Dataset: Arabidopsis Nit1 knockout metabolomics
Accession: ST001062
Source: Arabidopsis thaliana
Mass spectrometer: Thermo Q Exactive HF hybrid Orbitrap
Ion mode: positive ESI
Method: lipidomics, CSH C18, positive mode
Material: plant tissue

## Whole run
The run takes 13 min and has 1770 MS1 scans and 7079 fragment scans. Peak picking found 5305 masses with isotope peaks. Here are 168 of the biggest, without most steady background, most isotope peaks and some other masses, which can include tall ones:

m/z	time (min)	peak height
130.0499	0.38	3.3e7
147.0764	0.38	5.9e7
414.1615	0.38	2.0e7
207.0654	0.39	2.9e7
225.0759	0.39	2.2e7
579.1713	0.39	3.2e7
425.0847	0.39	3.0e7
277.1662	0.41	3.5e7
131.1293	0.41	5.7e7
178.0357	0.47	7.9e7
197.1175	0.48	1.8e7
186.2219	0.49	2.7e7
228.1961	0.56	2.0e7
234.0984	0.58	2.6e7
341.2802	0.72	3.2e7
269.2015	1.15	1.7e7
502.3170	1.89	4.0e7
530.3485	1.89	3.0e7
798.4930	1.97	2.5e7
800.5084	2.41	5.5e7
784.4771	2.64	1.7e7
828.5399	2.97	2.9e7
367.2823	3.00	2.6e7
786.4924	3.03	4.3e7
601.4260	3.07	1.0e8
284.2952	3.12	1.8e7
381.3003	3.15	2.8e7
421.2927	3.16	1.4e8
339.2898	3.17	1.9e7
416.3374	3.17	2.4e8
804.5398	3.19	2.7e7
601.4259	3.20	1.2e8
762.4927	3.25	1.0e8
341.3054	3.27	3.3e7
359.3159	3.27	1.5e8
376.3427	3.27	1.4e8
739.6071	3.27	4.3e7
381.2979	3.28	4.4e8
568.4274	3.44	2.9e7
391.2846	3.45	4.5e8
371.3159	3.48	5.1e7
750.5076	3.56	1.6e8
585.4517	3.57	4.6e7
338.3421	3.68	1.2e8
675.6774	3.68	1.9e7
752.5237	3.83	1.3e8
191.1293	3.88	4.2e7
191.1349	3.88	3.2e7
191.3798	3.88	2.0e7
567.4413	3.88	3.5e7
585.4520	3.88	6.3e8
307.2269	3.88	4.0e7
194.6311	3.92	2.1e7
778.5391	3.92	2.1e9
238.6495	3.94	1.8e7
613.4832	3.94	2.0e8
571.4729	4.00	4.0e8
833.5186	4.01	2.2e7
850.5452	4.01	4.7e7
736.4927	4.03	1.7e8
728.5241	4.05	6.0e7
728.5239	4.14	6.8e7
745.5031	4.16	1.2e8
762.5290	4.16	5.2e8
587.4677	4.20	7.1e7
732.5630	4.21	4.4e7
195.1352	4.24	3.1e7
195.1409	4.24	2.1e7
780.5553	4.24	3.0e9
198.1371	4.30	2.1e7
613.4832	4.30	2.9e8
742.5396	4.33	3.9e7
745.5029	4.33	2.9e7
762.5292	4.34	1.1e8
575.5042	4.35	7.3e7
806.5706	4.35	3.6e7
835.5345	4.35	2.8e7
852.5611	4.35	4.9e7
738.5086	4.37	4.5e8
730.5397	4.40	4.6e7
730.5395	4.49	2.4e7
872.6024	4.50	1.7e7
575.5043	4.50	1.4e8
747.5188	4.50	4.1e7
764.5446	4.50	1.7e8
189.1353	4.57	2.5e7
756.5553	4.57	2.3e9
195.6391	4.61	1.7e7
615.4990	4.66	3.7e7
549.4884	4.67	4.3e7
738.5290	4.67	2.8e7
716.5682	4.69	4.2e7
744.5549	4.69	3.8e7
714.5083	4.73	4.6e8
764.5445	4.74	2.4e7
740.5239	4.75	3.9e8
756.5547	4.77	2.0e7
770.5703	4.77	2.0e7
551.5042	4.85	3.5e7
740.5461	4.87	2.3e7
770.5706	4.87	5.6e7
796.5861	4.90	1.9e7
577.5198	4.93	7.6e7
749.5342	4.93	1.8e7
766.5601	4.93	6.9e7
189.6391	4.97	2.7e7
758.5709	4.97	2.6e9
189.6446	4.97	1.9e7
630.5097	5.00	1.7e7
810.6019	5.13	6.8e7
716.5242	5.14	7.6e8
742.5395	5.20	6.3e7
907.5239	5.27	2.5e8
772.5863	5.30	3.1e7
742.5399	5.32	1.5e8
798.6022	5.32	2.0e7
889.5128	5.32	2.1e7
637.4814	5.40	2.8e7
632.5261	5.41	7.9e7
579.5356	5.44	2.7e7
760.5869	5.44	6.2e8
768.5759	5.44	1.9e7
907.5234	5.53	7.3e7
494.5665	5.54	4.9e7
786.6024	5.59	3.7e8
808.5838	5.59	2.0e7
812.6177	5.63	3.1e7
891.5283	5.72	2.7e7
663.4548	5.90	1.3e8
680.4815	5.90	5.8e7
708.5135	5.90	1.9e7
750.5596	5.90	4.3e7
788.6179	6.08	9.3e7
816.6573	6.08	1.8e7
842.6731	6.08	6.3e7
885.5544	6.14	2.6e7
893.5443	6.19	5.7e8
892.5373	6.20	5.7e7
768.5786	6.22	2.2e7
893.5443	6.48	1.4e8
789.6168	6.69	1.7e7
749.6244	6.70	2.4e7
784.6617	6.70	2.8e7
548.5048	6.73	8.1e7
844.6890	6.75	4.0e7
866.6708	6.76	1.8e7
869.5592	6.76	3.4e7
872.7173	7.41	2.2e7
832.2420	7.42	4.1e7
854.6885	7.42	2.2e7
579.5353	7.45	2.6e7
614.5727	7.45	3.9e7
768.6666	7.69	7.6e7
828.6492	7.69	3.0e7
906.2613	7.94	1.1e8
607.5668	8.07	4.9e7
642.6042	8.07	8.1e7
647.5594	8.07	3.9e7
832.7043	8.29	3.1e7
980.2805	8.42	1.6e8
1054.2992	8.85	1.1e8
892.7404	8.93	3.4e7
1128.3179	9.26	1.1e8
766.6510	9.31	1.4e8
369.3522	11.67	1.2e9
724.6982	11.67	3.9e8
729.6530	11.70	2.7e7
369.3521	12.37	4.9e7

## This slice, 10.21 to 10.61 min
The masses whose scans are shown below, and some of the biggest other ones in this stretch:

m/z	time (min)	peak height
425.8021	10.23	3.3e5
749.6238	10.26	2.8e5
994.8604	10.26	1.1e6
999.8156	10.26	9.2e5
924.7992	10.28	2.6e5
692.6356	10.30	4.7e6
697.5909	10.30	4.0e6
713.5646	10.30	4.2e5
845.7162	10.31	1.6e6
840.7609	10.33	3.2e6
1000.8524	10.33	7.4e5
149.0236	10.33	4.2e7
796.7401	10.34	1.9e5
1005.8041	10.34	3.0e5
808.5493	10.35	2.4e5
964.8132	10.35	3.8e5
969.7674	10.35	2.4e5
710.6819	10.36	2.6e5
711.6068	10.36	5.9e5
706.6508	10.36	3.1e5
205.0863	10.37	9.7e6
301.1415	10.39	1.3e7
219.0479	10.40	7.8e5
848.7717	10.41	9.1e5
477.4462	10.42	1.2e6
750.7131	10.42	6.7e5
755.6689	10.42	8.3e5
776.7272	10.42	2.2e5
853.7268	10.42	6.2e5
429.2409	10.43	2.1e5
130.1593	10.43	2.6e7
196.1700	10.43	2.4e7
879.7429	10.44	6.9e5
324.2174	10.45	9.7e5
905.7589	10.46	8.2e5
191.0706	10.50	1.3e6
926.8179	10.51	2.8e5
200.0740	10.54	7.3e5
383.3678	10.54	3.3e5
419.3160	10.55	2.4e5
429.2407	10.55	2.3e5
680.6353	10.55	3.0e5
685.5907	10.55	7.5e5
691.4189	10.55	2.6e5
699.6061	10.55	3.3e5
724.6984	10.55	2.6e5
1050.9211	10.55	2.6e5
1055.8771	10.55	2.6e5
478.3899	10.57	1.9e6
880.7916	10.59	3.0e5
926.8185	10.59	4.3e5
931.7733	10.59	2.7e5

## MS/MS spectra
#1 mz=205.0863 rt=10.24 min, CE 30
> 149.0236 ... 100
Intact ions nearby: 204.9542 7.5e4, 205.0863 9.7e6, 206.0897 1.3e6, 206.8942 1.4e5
Ion formula C12H13O3+; adduct and structure open.
Ranked candidates:
  4-acetyl-2-prop-2-enoxybenzaldehyde, C=CCOc1cc(C(C)=O)ccc1C=O as [M+H]+ 0.07
  Monobutyl phthalate, CCCCOC(=O)c1ccccc1C(=O)O as [M+H-H2O]+ 0.04
  not listed 0.89

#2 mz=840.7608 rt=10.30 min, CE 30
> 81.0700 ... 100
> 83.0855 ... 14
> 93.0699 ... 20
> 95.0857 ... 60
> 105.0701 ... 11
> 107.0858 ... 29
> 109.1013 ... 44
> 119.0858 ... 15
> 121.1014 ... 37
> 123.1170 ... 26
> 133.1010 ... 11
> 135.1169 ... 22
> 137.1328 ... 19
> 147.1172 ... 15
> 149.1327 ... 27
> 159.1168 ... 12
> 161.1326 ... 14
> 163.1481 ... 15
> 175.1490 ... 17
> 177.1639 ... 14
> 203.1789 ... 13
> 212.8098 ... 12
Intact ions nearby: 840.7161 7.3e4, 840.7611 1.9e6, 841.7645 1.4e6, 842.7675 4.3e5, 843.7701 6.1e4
C58H98NO2+; most likely C58H94O2 as [M+NH4]+. No structure assigned.

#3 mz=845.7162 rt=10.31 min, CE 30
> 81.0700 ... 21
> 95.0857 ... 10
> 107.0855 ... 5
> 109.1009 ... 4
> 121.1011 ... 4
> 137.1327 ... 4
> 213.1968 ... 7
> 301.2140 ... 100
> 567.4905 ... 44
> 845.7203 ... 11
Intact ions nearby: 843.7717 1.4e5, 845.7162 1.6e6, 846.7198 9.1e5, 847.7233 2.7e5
Elutes with scan 2, and the two masses fit one molecule, C58H94O2, as [M+NH4]+ there and [M+Na]+ here. So this ion is probably C58H94NaO2+.

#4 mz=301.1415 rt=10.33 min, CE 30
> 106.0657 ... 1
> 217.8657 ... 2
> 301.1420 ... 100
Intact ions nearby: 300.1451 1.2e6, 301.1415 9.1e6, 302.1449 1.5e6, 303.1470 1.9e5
Ion formula C16H22NaO4+; adduct and structure open. This scan alone may not settle the call.

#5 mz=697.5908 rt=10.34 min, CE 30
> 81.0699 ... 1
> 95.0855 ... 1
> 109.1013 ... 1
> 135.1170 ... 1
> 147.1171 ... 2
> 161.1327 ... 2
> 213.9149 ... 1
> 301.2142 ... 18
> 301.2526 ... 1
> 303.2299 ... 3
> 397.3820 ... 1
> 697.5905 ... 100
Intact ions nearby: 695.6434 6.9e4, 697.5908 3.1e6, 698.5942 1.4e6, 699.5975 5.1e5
Fragment formulas: 303.2299 C18H32NaO2+, 301.2142 C18H30NaO2+, 161.1327 C12H17+, 147.1171 C11H15+, 109.1013 C8H13+, 81.0699 C6H9+. C47H78NaO2+; most likely C47H78O2 as [M+Na]+. No structure assigned. Class: Steroids and steroid derivatives.

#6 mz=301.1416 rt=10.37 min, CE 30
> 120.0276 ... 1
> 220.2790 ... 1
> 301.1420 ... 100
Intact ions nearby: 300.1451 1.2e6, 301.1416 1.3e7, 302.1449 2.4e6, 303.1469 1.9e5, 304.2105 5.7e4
Ion formula C16H22NaO4+; adduct and structure open. This scan alone may not settle the call.

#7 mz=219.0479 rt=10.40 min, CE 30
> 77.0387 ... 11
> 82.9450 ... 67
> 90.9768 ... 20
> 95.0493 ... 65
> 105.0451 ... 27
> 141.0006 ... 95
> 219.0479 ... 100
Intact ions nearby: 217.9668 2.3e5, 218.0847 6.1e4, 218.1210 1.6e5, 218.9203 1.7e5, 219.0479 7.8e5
Mass differences fit C6H6 to 141.0006. Fragment formulas: 141.0006 C6H5O2S+, 95.0493 C6H7O+, 77.0387 C6H5+. Likely Diphenylsulfone, O=S(=O)(c1ccccc1)c1ccccc1 or a close isomer (C12H10O2S, [M+H]+). Class: Benzene and substituted derivatives.
Ranked candidates for C12H10O2S [M+H]+:
  Diphenylsulfone, O=S(=O)(c1ccccc1)c1ccccc1 0.45
  not listed 0.55

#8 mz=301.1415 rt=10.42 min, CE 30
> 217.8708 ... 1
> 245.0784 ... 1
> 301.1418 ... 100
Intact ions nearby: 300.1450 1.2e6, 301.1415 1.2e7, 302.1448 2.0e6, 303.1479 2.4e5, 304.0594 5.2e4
Mass differences fit C4H8 to 245.0784. Ion formula C16H22NaO4+; adduct and structure open.

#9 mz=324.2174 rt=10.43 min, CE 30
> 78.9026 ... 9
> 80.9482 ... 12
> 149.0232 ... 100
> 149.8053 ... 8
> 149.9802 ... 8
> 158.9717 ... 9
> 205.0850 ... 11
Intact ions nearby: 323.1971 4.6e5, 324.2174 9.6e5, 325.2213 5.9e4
C18H30NO4+; most likely C18H26O4 as [M+NH4]+. No structure assigned. Class: Benzene and substituted derivatives. This scan alone may not settle the call.
Ranked candidates for C18H26O4 [M+NH4]+:
  1-O-butyl 2-O-hexyl benzene-1,2-dicarboxylate, CCCCCCOC(=O)c1ccccc1C(=O)OCCCC 0.10
  not listed 0.90

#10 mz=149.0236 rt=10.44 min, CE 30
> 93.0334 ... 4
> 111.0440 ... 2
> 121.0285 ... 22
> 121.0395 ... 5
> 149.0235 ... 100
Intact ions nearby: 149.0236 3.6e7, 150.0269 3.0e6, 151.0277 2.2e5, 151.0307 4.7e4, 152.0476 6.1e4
Ion formula C8H5O3+; adduct and structure open.

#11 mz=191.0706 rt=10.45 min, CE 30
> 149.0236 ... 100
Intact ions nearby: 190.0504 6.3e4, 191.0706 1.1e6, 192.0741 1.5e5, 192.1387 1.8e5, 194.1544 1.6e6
Ion formula C11H11O3+; adduct and structure open.

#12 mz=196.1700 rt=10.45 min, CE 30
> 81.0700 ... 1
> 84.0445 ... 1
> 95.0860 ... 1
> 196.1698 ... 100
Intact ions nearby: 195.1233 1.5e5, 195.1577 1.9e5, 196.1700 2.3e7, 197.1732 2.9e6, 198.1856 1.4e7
Assigned product ions: 95.0860 C7H11+, 84.0445 C4H6NO+. Ion formula C12H22NO+; adduct and structure open.

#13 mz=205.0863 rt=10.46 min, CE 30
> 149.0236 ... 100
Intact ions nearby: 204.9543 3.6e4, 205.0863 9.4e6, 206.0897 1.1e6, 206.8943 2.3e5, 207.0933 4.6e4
Ion formula C12H13O3+; adduct and structure open.

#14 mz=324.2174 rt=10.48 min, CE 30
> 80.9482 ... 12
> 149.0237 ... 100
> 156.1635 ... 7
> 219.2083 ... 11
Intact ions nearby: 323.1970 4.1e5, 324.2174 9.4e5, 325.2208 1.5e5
Ion formula C18H30NO4+; adduct and structure open. Class: Benzene and substituted derivatives.
Ranked candidates for C18H26O4 [M+NH4]+:
  Dipentyl phthalate, CCCCCOC(=O)c1ccccc1C(=O)OCCCCC 0.10
  not listed 0.90

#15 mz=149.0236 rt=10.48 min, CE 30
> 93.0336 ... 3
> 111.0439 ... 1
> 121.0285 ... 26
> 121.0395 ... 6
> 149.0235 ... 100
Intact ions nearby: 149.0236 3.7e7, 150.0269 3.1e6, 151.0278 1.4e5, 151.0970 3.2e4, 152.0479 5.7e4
Ion formula C8H5O3+; adduct and structure open.

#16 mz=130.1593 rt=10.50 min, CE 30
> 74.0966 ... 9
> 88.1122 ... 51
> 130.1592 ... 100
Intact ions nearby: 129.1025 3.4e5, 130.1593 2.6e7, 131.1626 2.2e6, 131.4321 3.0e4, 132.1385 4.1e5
Fragments: 88.1122 C5H14N+, 74.0966 C4H12N+. Ion formula C8H20N+; adduct and structure open. Class: Organonitrogen compounds.

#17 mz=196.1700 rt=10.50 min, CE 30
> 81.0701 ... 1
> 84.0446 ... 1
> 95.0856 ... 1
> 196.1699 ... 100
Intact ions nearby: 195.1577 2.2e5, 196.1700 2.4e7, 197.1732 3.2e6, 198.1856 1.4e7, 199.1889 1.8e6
Ion formula C12H22NO+; adduct and structure open.

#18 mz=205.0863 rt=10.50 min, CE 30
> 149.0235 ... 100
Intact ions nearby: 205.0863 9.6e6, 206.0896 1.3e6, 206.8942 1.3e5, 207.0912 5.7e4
Ion formula C12H13O3+; adduct and structure open.

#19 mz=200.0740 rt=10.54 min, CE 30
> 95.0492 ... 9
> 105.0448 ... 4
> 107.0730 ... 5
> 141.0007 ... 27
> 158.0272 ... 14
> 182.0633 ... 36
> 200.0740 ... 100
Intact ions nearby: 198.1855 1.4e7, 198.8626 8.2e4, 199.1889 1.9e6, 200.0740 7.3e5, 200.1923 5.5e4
Assigned product ions: 182.0633 C9H12NOS+, 158.0272 C6H8NO2S+, 141.0007 C6H5O2S+, 95.0492 C6H7O+. Ion formula probably C9H14NO2S+.

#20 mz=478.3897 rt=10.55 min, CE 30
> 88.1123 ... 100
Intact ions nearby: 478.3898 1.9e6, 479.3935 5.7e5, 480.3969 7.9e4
Ion formula C29H52NO4+; adduct and structure open. Class: Steroids and steroid derivatives.

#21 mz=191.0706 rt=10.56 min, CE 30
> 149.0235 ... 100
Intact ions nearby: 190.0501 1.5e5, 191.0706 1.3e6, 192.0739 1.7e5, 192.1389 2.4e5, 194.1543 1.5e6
Ion formula C11H11O3+; adduct and structure open.
Ranked candidates for C11H12O4 [M+H-H2O]+:
  2-propoxycarbonylbenzoic acid, CCCOC(=O)c1ccccc1C(=O)O 0.30
  not listed 0.70

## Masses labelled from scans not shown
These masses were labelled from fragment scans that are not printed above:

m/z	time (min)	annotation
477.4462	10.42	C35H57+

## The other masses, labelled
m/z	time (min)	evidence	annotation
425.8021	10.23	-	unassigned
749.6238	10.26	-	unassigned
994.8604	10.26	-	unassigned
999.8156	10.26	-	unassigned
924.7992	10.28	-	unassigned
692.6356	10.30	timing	probably [M+NH4]+ of the molecule that gives 697.5909 (C47H78O2)
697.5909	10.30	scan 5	probably C47H78O2 [M+Na]+
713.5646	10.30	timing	probably [M+K]+ of the molecule that gives 697.5909 (C47H78O2)
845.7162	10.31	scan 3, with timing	probably [M+Na]+ of the molecule that gives 840.7609 (C58H94O2)
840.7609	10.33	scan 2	probably C58H94O2 [M+NH4]+
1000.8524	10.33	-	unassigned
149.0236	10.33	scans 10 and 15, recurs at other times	C8H5O3+ (perhaps background, or a peak's tail)
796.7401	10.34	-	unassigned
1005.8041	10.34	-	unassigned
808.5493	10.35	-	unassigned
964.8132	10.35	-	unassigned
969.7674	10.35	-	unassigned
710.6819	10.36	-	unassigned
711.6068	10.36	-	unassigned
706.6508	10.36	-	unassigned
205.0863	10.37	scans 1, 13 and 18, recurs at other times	C12H13O3+ (perhaps background, or a peak's tail)
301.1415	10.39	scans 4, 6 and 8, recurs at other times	probably C16H22NaO4+ (perhaps background, or a peak's tail)
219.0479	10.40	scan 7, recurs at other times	likely Diphenylsulfone or an isomer, C12H10O2S [M+H]+, usually a lab contaminant (perhaps background, or a peak's tail)
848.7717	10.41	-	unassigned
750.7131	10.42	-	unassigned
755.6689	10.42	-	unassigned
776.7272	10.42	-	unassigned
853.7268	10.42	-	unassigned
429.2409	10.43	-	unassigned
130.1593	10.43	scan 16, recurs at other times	C8H20N+ (perhaps background, or a peak's tail)
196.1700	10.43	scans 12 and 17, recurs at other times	C12H22NO+ (perhaps background, or a peak's tail)
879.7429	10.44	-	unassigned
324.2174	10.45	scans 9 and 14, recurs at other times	probably C18H26O4 [M+NH4]+ (perhaps background, or a peak's tail)
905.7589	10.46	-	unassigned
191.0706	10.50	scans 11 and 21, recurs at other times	C11H11O3+ (perhaps background, or a peak's tail)
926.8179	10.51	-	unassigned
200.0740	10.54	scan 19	tentatively C9H14NO2S+
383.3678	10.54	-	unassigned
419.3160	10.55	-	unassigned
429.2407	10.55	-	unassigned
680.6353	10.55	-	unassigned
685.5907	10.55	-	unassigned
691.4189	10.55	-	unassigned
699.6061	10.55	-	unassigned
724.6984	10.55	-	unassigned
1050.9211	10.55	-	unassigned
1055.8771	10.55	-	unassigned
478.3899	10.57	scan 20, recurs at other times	C29H52NO4+ (perhaps background, or a peak's tail)
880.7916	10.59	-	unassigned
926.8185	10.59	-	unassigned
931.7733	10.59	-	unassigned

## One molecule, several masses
- At 10.30 min, 3 masses probably come from one molecule, C47H78O2: 697.5909 [M+Na]+, 692.6356 [M+NH4]+ and 713.5646 [M+K]+.
- At 10.33 min, 2 masses probably come from one molecule, C58H94O2: 840.7609 [M+NH4]+ and 845.7162 [M+Na]+.